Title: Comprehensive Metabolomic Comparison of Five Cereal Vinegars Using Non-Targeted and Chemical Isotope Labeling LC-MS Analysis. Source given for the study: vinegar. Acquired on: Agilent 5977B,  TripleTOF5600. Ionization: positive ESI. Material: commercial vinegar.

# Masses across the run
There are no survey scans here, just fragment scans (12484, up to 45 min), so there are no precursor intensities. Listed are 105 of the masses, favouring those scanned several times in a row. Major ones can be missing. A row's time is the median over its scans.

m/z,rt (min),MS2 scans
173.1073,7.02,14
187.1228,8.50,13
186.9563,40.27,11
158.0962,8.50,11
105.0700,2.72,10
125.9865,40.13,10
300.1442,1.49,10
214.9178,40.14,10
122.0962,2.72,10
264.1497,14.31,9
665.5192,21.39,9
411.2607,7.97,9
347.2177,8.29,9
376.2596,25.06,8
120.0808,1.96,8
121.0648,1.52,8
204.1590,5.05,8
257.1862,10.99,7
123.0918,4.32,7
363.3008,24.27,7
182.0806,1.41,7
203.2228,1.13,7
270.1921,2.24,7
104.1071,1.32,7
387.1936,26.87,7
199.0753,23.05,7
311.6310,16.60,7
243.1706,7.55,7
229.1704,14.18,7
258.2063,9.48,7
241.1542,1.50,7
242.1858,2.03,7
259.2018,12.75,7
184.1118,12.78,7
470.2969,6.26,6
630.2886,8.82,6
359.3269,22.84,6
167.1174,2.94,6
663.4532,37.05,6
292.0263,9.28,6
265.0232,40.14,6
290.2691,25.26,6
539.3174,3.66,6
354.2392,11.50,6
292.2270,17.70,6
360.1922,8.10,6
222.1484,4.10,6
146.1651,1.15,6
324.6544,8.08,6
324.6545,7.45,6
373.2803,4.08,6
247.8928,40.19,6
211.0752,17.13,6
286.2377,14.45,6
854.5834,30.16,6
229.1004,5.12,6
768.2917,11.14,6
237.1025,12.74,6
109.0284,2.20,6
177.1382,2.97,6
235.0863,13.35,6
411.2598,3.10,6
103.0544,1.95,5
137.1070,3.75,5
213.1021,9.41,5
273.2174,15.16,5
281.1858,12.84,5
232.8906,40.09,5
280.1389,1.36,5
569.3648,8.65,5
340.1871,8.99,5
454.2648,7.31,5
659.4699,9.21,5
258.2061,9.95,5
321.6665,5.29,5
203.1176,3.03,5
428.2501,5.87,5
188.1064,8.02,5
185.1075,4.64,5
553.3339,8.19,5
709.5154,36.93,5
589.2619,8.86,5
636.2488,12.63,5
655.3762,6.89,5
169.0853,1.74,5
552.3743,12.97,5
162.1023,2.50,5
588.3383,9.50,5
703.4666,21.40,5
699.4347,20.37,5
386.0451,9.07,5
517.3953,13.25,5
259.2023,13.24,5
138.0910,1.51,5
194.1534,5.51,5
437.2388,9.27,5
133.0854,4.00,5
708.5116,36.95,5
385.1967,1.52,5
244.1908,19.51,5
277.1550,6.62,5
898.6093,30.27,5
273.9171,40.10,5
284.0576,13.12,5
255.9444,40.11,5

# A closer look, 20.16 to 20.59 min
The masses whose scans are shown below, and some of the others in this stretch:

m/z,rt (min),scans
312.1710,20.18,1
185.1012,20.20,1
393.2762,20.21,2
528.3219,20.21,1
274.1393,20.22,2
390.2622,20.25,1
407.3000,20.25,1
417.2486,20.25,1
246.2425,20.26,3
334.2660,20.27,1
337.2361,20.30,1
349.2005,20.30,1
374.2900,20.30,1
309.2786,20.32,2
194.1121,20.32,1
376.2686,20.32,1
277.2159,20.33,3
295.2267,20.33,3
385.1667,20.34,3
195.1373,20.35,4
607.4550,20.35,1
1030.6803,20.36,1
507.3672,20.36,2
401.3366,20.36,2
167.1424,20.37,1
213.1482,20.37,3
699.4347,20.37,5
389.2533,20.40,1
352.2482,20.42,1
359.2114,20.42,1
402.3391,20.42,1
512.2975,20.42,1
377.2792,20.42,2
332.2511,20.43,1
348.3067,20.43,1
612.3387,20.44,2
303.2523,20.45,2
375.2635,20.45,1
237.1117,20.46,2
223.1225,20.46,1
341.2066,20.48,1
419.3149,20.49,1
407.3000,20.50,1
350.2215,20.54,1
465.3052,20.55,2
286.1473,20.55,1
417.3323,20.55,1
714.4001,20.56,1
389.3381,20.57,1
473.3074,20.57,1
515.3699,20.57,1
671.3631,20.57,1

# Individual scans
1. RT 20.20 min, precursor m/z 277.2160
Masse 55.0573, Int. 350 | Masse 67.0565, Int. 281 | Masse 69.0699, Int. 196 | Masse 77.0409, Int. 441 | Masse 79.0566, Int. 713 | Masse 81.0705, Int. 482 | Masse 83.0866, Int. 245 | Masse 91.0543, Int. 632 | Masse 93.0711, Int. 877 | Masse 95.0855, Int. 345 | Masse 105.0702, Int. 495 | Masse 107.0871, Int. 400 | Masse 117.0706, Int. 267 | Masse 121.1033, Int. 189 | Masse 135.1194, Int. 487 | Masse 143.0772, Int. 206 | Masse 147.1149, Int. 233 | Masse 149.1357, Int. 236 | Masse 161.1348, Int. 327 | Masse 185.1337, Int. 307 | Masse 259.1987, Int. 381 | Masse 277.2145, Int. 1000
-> Peaks explained: 93.0711 C7H9+, 91.0543 C7H7+. The ion is C18H29O2+. Much of the strong signal is not assigned to this ion.

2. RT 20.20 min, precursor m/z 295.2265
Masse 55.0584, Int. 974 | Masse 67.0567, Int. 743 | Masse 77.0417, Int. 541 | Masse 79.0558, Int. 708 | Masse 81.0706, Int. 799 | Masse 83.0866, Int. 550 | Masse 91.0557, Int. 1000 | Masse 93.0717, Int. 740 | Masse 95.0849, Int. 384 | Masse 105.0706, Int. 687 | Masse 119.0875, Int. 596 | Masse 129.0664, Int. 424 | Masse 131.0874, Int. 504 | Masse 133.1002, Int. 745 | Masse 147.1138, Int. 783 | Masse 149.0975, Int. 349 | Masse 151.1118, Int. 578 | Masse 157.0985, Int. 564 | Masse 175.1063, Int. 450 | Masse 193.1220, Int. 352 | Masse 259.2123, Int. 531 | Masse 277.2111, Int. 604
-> Fragment formulas: 133.1002 C10H13+, 81.0706 C6H9+. The ion is C18H31O3+. Much of the strong signal is not assigned to this ion.

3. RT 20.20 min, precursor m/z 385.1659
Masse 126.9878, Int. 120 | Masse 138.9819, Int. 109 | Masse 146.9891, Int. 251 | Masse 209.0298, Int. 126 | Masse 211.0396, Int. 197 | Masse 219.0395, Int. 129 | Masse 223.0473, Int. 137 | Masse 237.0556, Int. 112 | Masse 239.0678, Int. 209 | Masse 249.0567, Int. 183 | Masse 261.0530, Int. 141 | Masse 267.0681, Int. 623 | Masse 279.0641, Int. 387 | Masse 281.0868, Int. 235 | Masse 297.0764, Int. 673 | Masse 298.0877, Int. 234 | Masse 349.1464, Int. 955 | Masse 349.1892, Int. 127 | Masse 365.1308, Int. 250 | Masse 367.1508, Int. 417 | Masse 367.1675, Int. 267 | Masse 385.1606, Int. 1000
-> Neutral losses: HCl to 349.1892, 2 H2O to 349.1464. Formula: undetermined. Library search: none.

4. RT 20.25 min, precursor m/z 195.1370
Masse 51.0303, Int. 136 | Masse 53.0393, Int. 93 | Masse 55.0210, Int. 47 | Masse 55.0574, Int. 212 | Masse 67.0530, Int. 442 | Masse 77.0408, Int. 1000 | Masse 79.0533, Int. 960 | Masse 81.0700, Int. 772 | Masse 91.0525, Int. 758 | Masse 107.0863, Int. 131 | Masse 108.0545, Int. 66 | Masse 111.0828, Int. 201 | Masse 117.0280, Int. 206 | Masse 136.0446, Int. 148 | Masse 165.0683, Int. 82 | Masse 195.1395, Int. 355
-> Best ion formula, uncertain: C12H19O2+. This scan alone may not settle the call.

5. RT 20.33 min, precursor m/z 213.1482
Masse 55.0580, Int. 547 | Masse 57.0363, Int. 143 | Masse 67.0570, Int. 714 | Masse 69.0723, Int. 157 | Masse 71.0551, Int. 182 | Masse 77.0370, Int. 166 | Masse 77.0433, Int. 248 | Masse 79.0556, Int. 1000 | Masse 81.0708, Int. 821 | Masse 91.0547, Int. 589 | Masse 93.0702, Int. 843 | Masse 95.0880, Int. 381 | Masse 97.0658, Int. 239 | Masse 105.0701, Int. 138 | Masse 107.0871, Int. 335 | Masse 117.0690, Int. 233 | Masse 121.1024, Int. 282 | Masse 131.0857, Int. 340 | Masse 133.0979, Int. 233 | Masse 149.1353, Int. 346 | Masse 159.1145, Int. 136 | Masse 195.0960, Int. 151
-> The ion is C12H21O3+. This ion alone may not settle the call.

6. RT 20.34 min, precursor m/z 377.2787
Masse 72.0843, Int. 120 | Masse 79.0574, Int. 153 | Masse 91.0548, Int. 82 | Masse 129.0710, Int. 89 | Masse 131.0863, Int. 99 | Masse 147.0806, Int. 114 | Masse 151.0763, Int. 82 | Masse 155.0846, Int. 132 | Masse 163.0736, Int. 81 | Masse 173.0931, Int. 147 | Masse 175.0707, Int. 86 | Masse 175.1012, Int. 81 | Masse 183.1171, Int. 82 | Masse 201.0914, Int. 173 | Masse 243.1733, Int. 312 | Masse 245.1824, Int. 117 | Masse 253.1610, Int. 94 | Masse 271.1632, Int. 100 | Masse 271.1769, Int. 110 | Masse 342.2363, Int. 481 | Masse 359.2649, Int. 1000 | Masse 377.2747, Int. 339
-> The ion is C22H37N2O3+.

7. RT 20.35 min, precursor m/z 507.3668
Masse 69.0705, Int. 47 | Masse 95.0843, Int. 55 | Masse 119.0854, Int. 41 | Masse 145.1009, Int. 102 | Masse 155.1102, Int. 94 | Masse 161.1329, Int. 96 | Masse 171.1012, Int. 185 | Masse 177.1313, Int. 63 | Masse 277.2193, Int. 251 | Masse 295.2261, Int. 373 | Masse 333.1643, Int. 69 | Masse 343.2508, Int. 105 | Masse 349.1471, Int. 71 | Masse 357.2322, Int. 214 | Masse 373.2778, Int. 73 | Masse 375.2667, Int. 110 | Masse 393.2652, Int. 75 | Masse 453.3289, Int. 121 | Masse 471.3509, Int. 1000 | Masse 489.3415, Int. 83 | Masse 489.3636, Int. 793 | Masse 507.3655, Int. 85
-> Best ion formula, uncertain: C30H51O6+. This scan alone may not settle the call.

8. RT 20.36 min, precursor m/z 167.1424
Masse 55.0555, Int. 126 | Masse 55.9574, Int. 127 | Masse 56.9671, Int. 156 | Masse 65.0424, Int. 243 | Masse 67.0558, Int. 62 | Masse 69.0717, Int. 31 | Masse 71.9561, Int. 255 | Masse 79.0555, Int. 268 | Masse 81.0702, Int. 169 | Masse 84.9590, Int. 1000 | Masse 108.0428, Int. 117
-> Best ion formula, uncertain: C11H19O+. This ion alone may not settle the call. Much of the strong signal is not assigned to this ion.

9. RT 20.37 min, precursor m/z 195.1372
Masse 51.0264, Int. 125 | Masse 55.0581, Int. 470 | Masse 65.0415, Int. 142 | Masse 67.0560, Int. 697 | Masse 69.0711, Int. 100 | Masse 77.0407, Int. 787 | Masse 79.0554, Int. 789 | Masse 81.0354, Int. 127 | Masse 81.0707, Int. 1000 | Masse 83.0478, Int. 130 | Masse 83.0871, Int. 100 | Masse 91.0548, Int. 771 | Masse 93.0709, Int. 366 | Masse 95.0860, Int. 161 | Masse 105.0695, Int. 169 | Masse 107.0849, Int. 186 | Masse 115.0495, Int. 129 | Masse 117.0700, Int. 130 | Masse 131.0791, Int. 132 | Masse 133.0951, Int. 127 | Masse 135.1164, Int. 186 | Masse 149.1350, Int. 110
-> Assigned ions: 135.1164 C10H15+, 107.0849 C8H11+, 93.0709 C7H9+, 91.0548 C7H7+, 81.0707 C6H9+, 79.0554 C6H7+. The ion is C12H19O2+.

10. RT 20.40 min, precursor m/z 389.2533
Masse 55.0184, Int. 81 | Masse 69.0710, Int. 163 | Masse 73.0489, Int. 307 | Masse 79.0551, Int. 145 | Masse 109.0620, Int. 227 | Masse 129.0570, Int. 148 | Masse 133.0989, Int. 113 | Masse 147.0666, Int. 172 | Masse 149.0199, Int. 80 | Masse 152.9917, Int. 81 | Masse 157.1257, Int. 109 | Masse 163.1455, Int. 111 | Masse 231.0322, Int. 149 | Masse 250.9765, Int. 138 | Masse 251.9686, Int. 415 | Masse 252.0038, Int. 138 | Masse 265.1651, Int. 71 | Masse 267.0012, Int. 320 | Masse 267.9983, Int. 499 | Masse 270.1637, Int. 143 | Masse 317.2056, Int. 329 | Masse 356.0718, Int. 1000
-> By mass alone: 79.0551 C6H7+, 69.0710 C5H9+, 55.0184 C3H3O+. Formula: undetermined. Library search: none.

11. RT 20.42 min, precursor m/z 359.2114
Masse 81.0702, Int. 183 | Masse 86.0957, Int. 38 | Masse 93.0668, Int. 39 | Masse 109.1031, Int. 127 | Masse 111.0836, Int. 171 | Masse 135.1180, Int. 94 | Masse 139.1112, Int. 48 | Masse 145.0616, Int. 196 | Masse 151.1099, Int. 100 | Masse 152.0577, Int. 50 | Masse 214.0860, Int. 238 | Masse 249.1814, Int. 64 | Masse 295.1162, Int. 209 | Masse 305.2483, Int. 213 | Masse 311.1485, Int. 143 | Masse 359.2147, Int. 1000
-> By mass alone: 135.1180 C10H15+, 86.0957 C5H12N+, 81.0702 C6H9+. Possible markers: 86.0957 (leucine or isoleucine immonium). Formula: undetermined. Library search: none.

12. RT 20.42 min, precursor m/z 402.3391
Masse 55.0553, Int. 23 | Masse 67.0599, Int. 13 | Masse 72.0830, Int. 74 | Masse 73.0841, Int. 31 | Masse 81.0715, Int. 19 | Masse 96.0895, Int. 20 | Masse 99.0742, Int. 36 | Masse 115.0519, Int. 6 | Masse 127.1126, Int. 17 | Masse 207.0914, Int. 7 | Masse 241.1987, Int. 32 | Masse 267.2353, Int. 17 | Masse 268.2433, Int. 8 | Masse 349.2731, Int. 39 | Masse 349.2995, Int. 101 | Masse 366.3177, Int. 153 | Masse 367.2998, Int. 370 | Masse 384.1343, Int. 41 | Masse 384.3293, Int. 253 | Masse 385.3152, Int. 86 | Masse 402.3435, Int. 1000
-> Neutral losses: NH3 to 385.3152, H2O to 384.3293, 2 H2O to 366.3177. By mass alone: 55.0553 C4H7+. Formula: undetermined. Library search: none.

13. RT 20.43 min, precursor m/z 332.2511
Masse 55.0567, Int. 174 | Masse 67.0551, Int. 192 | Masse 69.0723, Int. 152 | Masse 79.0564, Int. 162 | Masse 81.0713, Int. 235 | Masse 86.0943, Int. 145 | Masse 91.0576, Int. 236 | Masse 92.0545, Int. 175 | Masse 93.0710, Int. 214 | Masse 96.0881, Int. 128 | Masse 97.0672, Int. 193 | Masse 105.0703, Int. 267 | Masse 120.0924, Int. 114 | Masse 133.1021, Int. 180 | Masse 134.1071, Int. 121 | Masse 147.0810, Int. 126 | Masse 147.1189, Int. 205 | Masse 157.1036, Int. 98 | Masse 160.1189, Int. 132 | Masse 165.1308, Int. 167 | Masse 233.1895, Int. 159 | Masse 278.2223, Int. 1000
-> By mass alone: 105.0703 C8H9+, 93.0710 C7H9+, 67.0551 C5H7+. Formula: undetermined. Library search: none.

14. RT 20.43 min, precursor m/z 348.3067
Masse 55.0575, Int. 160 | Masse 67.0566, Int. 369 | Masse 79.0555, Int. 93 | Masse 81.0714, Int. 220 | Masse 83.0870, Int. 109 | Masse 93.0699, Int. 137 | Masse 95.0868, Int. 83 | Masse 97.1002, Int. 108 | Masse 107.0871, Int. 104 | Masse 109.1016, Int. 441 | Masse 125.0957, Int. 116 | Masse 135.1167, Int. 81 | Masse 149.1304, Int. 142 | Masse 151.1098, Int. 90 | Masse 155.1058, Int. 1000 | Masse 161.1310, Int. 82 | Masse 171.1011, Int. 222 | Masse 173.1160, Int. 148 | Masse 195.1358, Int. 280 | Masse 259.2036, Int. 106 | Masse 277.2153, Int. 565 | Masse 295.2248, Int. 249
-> By mass alone: 135.1167 C10H15+, 109.1016 C8H13+, 97.1002 C7H13+, 95.0868 C7H11+, 93.0699 C7H9+. Formula: undetermined. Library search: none.

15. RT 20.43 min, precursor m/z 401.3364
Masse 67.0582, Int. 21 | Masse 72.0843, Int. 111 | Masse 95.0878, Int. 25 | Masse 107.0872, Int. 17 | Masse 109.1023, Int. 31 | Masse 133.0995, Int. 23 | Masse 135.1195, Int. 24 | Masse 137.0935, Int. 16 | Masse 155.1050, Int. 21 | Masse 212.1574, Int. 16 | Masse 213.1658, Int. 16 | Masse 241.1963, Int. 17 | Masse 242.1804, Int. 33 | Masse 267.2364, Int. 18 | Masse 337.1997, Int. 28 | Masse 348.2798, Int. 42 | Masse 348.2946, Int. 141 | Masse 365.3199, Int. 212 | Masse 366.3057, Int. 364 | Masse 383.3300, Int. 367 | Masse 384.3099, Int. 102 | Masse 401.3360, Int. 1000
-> Neutral losses: NH3 to 384.3099. Best ion formula, uncertain: C22H45N2O4+. This scan alone may not settle the call.

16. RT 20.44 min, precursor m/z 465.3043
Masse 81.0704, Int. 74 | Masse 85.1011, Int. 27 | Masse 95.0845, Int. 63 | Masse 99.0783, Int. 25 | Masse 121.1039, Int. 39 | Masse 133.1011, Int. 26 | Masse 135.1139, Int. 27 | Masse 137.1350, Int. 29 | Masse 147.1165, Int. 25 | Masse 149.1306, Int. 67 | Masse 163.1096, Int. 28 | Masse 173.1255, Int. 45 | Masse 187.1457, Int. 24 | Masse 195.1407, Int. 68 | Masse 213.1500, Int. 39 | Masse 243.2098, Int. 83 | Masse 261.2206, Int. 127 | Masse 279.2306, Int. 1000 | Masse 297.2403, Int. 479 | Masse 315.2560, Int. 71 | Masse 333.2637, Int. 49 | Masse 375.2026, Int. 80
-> C23H45O9+; most likely C23H44O9 as [M+H]+. No structure assigned. Much of the strong signal is not assigned to this ion.

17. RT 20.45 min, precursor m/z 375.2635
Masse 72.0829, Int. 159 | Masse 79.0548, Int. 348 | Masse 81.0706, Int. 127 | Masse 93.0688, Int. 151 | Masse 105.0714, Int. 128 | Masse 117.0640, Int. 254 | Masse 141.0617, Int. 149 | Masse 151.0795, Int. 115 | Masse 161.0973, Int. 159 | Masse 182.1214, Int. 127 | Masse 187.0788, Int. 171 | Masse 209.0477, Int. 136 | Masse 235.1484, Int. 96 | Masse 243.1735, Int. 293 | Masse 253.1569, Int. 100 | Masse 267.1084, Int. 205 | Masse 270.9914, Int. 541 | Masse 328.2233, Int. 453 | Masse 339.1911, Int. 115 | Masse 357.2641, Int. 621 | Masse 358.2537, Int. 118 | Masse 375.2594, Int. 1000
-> By mass alone: 81.0706 C6H9+, 79.0548 C6H7+. Formula: undetermined. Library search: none.

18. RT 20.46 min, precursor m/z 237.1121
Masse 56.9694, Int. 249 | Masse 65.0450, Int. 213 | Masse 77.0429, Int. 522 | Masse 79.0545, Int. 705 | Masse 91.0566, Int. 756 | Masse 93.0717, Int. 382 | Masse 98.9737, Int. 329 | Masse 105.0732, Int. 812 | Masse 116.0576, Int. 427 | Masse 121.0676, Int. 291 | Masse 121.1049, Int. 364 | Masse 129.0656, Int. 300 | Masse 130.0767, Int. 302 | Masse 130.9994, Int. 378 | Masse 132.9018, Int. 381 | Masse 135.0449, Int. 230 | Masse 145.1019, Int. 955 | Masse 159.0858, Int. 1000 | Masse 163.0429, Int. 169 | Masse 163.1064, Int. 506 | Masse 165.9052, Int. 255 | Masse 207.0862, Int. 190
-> The ion is C13H17O4+. Much of the strong signal is not assigned to this ion.

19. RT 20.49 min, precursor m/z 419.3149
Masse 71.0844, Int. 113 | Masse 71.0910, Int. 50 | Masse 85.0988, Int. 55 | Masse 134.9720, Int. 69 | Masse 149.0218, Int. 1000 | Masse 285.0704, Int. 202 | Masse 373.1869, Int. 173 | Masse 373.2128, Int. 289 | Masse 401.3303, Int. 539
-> Best ion formula, uncertain: C26H43O4+.

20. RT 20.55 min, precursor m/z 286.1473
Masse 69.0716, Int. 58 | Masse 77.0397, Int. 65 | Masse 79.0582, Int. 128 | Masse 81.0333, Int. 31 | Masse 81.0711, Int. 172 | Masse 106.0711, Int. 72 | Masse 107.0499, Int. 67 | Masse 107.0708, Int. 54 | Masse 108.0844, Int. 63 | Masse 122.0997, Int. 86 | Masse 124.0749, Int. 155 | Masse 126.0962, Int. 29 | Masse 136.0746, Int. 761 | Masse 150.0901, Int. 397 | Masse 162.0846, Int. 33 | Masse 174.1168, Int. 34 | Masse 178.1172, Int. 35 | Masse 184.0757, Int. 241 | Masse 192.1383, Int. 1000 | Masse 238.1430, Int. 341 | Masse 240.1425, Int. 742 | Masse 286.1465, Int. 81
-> C14H24NO3S+; most likely C14H23NO3S as [M+H]+. No structure assigned.

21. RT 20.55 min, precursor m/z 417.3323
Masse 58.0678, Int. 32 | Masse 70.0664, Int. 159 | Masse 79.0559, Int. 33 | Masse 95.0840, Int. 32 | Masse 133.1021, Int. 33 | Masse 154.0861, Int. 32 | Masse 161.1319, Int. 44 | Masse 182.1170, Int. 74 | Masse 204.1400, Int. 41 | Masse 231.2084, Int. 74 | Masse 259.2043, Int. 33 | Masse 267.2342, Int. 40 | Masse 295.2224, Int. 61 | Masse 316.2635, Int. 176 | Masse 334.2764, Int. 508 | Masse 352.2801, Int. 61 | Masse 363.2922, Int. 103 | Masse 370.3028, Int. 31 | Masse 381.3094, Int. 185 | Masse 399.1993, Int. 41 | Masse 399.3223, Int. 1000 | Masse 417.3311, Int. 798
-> Level 4: C22H44N2O5 | [M+H]+.

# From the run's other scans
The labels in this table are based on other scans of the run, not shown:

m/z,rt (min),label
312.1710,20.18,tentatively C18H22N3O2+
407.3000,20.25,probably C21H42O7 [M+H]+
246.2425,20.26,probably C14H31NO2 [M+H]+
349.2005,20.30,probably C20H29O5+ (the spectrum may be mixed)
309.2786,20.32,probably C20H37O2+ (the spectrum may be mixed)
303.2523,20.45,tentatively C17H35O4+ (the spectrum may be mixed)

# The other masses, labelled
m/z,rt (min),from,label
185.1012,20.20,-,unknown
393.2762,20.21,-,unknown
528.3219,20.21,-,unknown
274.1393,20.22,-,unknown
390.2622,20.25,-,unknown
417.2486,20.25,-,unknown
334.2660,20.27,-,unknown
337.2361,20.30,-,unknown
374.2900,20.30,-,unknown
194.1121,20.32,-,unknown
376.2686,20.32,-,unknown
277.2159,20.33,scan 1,probably C18H29O2+ (the spectrum may be mixed)
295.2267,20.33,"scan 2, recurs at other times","probably C18H31O3+ (the spectrum may be mixed) (perhaps background, or a peak's tail)"
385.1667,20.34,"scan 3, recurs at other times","unknown (perhaps background, or a peak's tail)"
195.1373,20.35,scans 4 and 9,tentatively C12H19O2+
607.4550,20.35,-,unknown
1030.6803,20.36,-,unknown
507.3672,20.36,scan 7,tentatively C30H51O6+
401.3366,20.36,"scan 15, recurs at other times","tentatively C22H45N2O4+ (perhaps background, or a peak's tail)"
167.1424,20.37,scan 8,tentatively C11H19O+ (the spectrum may be mixed)
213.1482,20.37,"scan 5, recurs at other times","probably C12H21O3+ (perhaps background, or a peak's tail)"
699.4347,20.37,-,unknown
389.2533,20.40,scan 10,unknown
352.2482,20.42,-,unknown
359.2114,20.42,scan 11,unknown
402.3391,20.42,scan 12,unknown
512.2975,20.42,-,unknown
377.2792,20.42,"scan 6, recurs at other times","probably C22H37N2O3+ (perhaps background, or a peak's tail)"
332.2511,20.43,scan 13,unknown
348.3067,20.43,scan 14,unknown
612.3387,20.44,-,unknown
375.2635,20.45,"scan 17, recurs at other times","unknown (perhaps background, or a peak's tail)"
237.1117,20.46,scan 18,probably C13H17O4+ (the spectrum may be mixed)
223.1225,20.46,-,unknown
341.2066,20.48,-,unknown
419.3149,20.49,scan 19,tentatively C26H43O4+
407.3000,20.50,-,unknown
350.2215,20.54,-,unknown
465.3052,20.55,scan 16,probably C23H44O9 [M+H]+ (the spectrum may be mixed)
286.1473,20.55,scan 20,probably C14H23NO3S [M+H]+
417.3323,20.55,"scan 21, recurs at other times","probably C22H44N2O5 [M+H]+ (perhaps background, or a peak's tail)"
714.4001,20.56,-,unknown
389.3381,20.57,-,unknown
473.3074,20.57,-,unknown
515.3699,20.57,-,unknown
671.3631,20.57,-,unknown